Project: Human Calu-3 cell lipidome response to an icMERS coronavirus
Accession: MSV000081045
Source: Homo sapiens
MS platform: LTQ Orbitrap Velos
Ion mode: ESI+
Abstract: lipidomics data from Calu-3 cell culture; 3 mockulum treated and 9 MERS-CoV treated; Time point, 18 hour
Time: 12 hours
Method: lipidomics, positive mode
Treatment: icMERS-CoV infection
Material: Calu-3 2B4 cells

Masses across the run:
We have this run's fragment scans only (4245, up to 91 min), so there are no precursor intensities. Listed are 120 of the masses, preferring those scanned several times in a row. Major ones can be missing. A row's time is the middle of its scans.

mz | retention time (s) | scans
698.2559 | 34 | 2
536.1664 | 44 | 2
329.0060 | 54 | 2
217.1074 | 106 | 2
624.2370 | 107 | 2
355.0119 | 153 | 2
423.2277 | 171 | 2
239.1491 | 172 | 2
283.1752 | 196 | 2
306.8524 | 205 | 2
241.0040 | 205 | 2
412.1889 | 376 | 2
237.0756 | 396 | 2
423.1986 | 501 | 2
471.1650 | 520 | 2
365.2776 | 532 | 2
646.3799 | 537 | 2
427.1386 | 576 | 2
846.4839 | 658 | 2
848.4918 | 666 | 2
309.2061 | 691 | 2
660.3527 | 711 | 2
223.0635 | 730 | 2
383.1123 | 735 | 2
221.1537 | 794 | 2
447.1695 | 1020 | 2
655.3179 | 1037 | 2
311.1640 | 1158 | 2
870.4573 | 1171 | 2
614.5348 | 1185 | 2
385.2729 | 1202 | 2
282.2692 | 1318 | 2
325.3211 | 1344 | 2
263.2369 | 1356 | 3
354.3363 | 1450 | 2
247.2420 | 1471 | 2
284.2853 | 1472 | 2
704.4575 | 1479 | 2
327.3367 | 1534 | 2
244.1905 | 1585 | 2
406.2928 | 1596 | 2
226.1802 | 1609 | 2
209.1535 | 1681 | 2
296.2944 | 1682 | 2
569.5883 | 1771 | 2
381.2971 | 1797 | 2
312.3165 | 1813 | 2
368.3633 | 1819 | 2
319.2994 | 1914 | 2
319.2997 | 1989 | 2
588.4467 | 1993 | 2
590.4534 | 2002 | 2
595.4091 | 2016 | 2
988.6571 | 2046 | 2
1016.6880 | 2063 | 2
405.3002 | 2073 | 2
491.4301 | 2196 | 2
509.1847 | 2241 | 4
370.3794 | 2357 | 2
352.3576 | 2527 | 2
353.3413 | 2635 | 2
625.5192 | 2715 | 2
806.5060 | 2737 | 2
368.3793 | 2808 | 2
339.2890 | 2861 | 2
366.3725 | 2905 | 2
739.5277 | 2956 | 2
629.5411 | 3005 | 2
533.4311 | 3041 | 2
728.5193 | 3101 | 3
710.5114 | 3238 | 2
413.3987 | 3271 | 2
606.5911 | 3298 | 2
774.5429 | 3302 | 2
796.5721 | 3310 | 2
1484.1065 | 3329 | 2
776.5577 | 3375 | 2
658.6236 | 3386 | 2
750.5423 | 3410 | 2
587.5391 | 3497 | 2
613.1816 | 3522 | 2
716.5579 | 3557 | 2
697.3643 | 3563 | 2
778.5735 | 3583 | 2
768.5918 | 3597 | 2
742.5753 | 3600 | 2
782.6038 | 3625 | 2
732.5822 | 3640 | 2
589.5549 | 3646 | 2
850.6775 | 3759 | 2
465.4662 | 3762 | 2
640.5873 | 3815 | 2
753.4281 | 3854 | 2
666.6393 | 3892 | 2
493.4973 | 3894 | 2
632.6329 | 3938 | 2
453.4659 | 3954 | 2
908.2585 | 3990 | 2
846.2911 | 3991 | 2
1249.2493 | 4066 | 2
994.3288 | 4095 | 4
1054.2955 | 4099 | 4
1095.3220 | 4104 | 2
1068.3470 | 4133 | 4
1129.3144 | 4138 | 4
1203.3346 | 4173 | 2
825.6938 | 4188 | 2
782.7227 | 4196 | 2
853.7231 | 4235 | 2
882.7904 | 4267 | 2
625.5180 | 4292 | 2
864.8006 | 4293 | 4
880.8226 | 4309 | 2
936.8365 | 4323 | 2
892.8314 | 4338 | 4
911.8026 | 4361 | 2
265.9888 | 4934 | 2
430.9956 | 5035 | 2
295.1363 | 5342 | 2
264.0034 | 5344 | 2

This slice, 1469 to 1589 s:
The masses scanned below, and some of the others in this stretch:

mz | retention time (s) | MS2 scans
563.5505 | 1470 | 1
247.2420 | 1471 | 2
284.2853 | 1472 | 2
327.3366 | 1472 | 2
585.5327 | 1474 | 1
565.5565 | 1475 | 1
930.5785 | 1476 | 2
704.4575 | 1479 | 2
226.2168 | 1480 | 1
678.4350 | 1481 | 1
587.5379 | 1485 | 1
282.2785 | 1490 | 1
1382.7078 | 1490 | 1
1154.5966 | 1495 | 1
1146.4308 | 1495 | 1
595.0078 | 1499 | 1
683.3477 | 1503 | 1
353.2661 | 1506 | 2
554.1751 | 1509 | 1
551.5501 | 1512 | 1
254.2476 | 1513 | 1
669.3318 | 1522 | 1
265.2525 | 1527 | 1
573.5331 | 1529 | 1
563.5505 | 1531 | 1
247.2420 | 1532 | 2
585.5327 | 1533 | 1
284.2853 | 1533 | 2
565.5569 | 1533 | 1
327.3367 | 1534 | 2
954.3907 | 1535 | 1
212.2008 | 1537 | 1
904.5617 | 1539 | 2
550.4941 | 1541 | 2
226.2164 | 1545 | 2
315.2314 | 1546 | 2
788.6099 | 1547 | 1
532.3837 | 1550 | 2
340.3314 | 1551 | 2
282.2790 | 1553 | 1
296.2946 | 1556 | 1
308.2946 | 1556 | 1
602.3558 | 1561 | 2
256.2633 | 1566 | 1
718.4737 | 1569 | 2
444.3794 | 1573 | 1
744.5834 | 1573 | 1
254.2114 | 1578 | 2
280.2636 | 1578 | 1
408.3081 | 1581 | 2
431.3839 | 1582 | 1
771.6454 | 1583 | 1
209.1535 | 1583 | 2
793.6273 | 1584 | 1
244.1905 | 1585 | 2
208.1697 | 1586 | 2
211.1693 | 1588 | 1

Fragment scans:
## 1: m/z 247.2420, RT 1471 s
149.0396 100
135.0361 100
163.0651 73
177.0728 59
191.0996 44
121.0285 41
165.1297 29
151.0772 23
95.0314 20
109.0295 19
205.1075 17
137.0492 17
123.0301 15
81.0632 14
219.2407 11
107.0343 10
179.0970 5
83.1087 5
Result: Ion formula C18H31+; adduct and structure open. This scan alone may not settle the call. Some main peaks are unassigned, so the spectrum may be mixed.

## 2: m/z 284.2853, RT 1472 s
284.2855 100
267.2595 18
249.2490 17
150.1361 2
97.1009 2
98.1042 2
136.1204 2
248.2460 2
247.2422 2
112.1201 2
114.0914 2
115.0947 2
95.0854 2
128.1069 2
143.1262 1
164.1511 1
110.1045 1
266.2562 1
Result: Mass differences fit NH3 to 267.2595, H2O + NH3 to 249.2490. No confident formula. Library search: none.

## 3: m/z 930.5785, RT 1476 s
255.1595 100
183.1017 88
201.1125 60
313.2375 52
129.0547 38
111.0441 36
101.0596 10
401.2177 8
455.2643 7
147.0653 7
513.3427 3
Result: Fragments with one fitting formula: 147.0653 C6H11O4+, 129.0547 C6H9O3+, 111.0441 C6H7O2+, 101.0596 C5H9O2+. No confident formula. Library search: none.

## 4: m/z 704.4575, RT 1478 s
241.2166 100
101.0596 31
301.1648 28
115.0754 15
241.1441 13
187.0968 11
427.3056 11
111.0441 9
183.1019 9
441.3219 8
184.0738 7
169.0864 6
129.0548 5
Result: Ion C36H66NO12+, likely [M+NH4]+ of C36H62O12; structure open. Estimated probability 0.83.

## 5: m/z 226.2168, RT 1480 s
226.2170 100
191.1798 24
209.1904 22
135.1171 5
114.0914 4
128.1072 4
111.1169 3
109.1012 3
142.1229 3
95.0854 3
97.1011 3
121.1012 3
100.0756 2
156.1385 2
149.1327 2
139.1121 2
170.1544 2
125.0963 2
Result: Assigned ions: 209.1904 C14H25O+, 191.1798 C14H23+. Ion formula C14H28NO+; adduct and structure open. Estimated probability 0.92. Class: Fatty Acyls.

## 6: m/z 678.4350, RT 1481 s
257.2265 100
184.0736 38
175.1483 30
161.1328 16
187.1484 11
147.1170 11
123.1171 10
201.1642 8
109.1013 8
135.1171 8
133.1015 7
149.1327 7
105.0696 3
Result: Fragments with one fitting formula: 161.1328 C12H17+, 147.1170 C11H15+, 135.1171 C10H15+, 123.1171 C9H15+, 109.1013 C8H13+. Ranked ion formulas (unconfirmed): C41H60NO7+, score 0.35; C34H65NO10P+, score 0.30. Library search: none.

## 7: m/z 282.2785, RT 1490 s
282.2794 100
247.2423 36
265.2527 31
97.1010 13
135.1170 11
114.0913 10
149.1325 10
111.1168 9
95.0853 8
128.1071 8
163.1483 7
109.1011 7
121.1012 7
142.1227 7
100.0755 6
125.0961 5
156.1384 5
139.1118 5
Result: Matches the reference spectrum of FA 18:1 amide: C18H35NO, ion [M+H]+. Double-bond position and branching are not determined. (fatty acid amide)

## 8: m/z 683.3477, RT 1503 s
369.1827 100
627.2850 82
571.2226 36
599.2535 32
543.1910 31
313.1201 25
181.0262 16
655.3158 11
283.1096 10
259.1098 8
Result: Mass differences fit C2H4 to 655.3158, C4H8 to 627.2850. Ranked ion formulas (unconfirmed): C35H57O9P2+, score 0.08. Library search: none.

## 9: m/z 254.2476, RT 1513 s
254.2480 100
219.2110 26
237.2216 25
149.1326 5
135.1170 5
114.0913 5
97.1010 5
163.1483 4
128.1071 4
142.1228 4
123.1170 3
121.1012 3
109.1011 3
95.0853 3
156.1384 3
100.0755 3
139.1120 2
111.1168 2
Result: Ion C16H32NO+, likely [M+H]+ of C16H31NO; structure open. Estimated probability 0.91. Class: Fatty Acyls.

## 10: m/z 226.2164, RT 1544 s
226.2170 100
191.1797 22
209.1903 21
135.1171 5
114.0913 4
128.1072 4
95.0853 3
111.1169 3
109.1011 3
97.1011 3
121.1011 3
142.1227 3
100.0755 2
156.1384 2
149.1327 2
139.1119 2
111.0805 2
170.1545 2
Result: Ion formula C14H28NO+; adduct and structure open. Estimated probability 0.92. Class: Fatty Acyls.

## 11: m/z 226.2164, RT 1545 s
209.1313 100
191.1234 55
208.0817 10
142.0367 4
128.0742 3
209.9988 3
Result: Ion formula C14H28NO+; adduct and structure open. This scan alone may not settle the call. Some main peaks are unassigned, so the spectrum may be mixed.

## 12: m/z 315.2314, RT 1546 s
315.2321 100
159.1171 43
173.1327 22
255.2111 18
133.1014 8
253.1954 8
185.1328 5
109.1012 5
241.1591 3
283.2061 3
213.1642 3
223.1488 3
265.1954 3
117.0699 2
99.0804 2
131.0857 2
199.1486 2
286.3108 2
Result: Peaks explained: 255.2111 C19H27+, 173.1327 C13H17+, 159.1171 C12H15+. Ion C21H31O2+, likely [M+H]+ of C21H30O2; structure open. Estimated probability 0.97. Class: Prenol lipids.
Chance of each structure for C21H30O2 [M+H]+:
Methyl dehydroabietate, COC(=O)C1(C)CCCC2(C)c3ccc(C(C)C)cc3CCC12: 0.49
Cc1c(C(C)C)ccc2c1CCC1C(C)(C(=O)O)CCCC21C: 0.06
none of these: 0.45

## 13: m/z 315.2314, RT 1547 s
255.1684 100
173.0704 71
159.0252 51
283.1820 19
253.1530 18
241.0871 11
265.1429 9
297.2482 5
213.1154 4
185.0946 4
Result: Ion formula C21H31O2+; adduct and structure open. This scan alone may not settle the call. Some main peaks are unassigned, so the spectrum may be mixed.

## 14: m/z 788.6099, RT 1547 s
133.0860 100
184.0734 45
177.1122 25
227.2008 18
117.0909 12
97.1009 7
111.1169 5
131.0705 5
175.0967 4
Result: Fragments with one fitting formula: 133.0860 C6H13O3+, 117.0909 C6H13O2+, 97.1009 C7H13+. Commonly read as 133.0860 (polyethylene glycol unit), though other structures fit. No confident formula. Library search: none.

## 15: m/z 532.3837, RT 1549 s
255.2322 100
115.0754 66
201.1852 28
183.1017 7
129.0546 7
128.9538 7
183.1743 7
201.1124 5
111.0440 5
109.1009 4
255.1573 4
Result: Assigned product ions: 255.2322 C16H31O2+, 201.1852 C12H25O2+, 115.0754 C6H11O2+. Ion C28H54NO8+, likely [M+NH4]+ of C28H50O8; structure open. Estimated probability 0.96.

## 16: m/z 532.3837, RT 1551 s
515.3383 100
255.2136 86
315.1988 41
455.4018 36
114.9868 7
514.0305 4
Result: Ion formula C28H54NO8+; adduct and structure open. This scan alone may not settle the call. Some main peaks are unassigned, so the spectrum may be mixed.

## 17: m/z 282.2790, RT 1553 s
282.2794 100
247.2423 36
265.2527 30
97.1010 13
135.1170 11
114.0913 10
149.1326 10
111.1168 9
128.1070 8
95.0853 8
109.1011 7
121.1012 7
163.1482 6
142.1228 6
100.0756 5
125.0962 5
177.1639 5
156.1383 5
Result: Mass differences fit NH3 to 265.2527, H2O + NH3 to 247.2423. Fragment formulas: 265.2527 C18H33O+, 247.2423 C18H31+, 97.1010 C7H13+. A weak lead: FA 18:1 amide, C18H35NO, [M+H]+. Estimated probability 0.61.

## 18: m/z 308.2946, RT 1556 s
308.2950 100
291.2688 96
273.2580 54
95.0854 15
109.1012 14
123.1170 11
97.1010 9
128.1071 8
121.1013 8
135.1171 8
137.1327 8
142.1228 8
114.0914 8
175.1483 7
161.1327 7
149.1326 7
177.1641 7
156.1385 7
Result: Ion formula C20H38NO+; adduct and structure open. Estimated probability 0.99.

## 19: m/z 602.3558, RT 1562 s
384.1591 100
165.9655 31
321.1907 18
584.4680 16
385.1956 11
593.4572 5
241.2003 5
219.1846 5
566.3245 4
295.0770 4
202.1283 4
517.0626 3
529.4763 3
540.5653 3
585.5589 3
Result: Ion formula C34H49N3NaO5+; adduct and structure open. This scan alone may not settle the call.

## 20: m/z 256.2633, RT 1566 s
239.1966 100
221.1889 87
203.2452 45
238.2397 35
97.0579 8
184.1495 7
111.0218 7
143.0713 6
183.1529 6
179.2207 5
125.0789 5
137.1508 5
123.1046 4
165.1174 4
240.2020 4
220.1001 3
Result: Tentative composition C16H34NO+. This scan alone may not settle the call.

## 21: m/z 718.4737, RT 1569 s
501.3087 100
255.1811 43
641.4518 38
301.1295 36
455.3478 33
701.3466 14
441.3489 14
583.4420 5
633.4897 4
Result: Tentative composition C37H68NO12+. This scan alone may not settle the call.

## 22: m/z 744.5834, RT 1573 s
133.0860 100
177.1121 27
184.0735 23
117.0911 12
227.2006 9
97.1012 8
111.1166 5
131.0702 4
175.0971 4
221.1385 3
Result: Tentative composition C38H82NO12+. This spectrum alone may not be enough to confirm it. Estimated probability 0.56.
Chance of each structure for C38H78O12 [M+NH4]+:
CCCCCCCCCCCCCCCCOCCOCCOCCOCCOCCOCCOCCOCCOCCOCCOCCO: 0.23
none of these: 0.77

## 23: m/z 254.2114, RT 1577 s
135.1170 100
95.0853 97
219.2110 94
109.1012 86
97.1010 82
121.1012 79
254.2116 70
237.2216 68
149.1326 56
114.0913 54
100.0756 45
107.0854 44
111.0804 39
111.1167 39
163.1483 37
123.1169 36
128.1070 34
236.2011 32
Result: Peaks explained: 149.1326 C11H17+, 135.1170 C10H15+, 121.1012 C9H13+, 109.1012 C8H13+, 97.1010 C7H13+, 95.0853 C7H11+. Ion formula C15H28NO2+; adduct and structure open. Estimated probability 1.00.

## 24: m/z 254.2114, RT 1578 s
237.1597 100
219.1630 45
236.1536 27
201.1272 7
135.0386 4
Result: Ion formula C15H28NO2+; adduct and structure open. This scan alone may not settle the call. Some main peaks are unassigned, so the spectrum may be mixed.

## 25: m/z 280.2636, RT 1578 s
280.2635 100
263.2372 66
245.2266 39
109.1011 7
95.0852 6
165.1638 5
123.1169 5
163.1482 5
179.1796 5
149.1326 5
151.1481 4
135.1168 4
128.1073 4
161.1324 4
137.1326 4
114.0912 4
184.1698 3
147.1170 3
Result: Ion formula C18H34NO+; adduct and structure open. Estimated probability 1.00. Class: Fatty Acyls.

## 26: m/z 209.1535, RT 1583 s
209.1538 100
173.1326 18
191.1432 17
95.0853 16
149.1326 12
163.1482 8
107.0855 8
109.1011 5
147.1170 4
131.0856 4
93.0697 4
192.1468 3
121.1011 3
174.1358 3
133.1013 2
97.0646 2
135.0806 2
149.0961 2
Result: Ion formula C13H21O2+; adduct and structure open. Estimated probability 1.00.

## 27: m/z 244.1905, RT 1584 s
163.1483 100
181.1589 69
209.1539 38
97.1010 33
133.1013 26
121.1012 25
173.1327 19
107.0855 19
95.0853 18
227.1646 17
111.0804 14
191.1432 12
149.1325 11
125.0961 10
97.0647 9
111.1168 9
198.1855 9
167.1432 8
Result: Ion formula C13H26NO3+; adduct and structure open. Estimated probability 1.00.

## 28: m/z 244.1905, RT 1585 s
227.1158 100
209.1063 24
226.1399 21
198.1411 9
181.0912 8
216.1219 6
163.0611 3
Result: Tentative composition C13H26NO3+. Some main peaks are unassigned, so the spectrum may be mixed.

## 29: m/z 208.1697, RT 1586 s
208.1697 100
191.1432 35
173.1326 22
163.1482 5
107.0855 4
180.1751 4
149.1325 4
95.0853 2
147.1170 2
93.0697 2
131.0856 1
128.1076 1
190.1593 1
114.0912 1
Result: Ion formula C13H22NO+; adduct and structure open. Estimated probability 0.99.

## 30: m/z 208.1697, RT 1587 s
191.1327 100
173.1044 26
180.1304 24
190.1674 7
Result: Ion formula C13H22NO+; adduct and structure open. This scan alone may not settle the call. Some main peaks are unassigned, so the spectrum may be mixed.

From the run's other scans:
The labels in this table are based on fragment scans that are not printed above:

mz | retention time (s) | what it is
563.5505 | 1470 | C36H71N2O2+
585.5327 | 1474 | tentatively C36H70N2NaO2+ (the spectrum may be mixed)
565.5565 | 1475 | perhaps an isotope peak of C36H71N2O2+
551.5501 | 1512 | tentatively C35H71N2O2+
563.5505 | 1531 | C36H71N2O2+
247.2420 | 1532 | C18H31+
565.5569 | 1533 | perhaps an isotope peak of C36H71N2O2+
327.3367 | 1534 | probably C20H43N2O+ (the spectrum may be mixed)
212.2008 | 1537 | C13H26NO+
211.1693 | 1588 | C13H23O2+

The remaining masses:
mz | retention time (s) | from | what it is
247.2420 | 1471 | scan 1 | probably C18H31+ (the spectrum may be mixed)
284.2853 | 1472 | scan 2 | unlabelled
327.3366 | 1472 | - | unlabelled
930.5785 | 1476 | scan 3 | unlabelled
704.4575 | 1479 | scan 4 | probably C36H62O12 [M+NH4]+
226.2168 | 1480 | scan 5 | C14H28NO+
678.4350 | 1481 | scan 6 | unlabelled
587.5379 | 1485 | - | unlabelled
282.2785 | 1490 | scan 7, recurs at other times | putatively FA 18:1 amide, C18H35NO [M+H]+, usually a lab contaminant (perhaps background, or a peak's tail)
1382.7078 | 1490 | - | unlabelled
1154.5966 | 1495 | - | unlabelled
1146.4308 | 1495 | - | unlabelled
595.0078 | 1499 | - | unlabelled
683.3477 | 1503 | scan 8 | unlabelled
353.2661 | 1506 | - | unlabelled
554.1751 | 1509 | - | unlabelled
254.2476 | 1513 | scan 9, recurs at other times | probably C16H31NO [M+H]+ (perhaps background, or a peak's tail)
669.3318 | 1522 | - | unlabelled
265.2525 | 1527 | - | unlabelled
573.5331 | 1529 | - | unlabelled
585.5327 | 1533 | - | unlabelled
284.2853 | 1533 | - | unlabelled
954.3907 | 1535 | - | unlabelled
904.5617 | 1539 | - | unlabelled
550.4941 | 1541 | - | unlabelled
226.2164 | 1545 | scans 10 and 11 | C14H28NO+
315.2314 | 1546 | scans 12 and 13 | probably C21H30O2 [M+H]+
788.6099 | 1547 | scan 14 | unlabelled
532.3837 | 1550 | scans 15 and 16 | probably C28H50O8 [M+NH4]+
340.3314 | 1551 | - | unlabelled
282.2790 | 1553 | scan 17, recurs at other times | tentatively FA 18:1 amide, C18H35NO [M+H]+, usually a lab contaminant (perhaps background, or a peak's tail)
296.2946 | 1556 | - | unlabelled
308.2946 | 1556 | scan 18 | C20H38NO+
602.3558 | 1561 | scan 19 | probably C34H49N3NaO5+
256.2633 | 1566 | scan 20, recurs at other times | tentatively C16H34NO+ (perhaps background, or a peak's tail)
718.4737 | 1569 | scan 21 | tentatively C37H68NO12+
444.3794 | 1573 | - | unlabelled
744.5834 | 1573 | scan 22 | tentatively C38H82NO12+
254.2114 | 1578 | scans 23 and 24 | C15H28NO2+
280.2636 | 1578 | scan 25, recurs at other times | C18H34NO+ (perhaps background, or a peak's tail)
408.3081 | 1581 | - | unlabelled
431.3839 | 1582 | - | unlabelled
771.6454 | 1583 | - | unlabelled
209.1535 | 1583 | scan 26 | C13H21O2+
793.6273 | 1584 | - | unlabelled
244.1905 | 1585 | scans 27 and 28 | C13H26NO3+
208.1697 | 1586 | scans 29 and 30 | C13H22NO+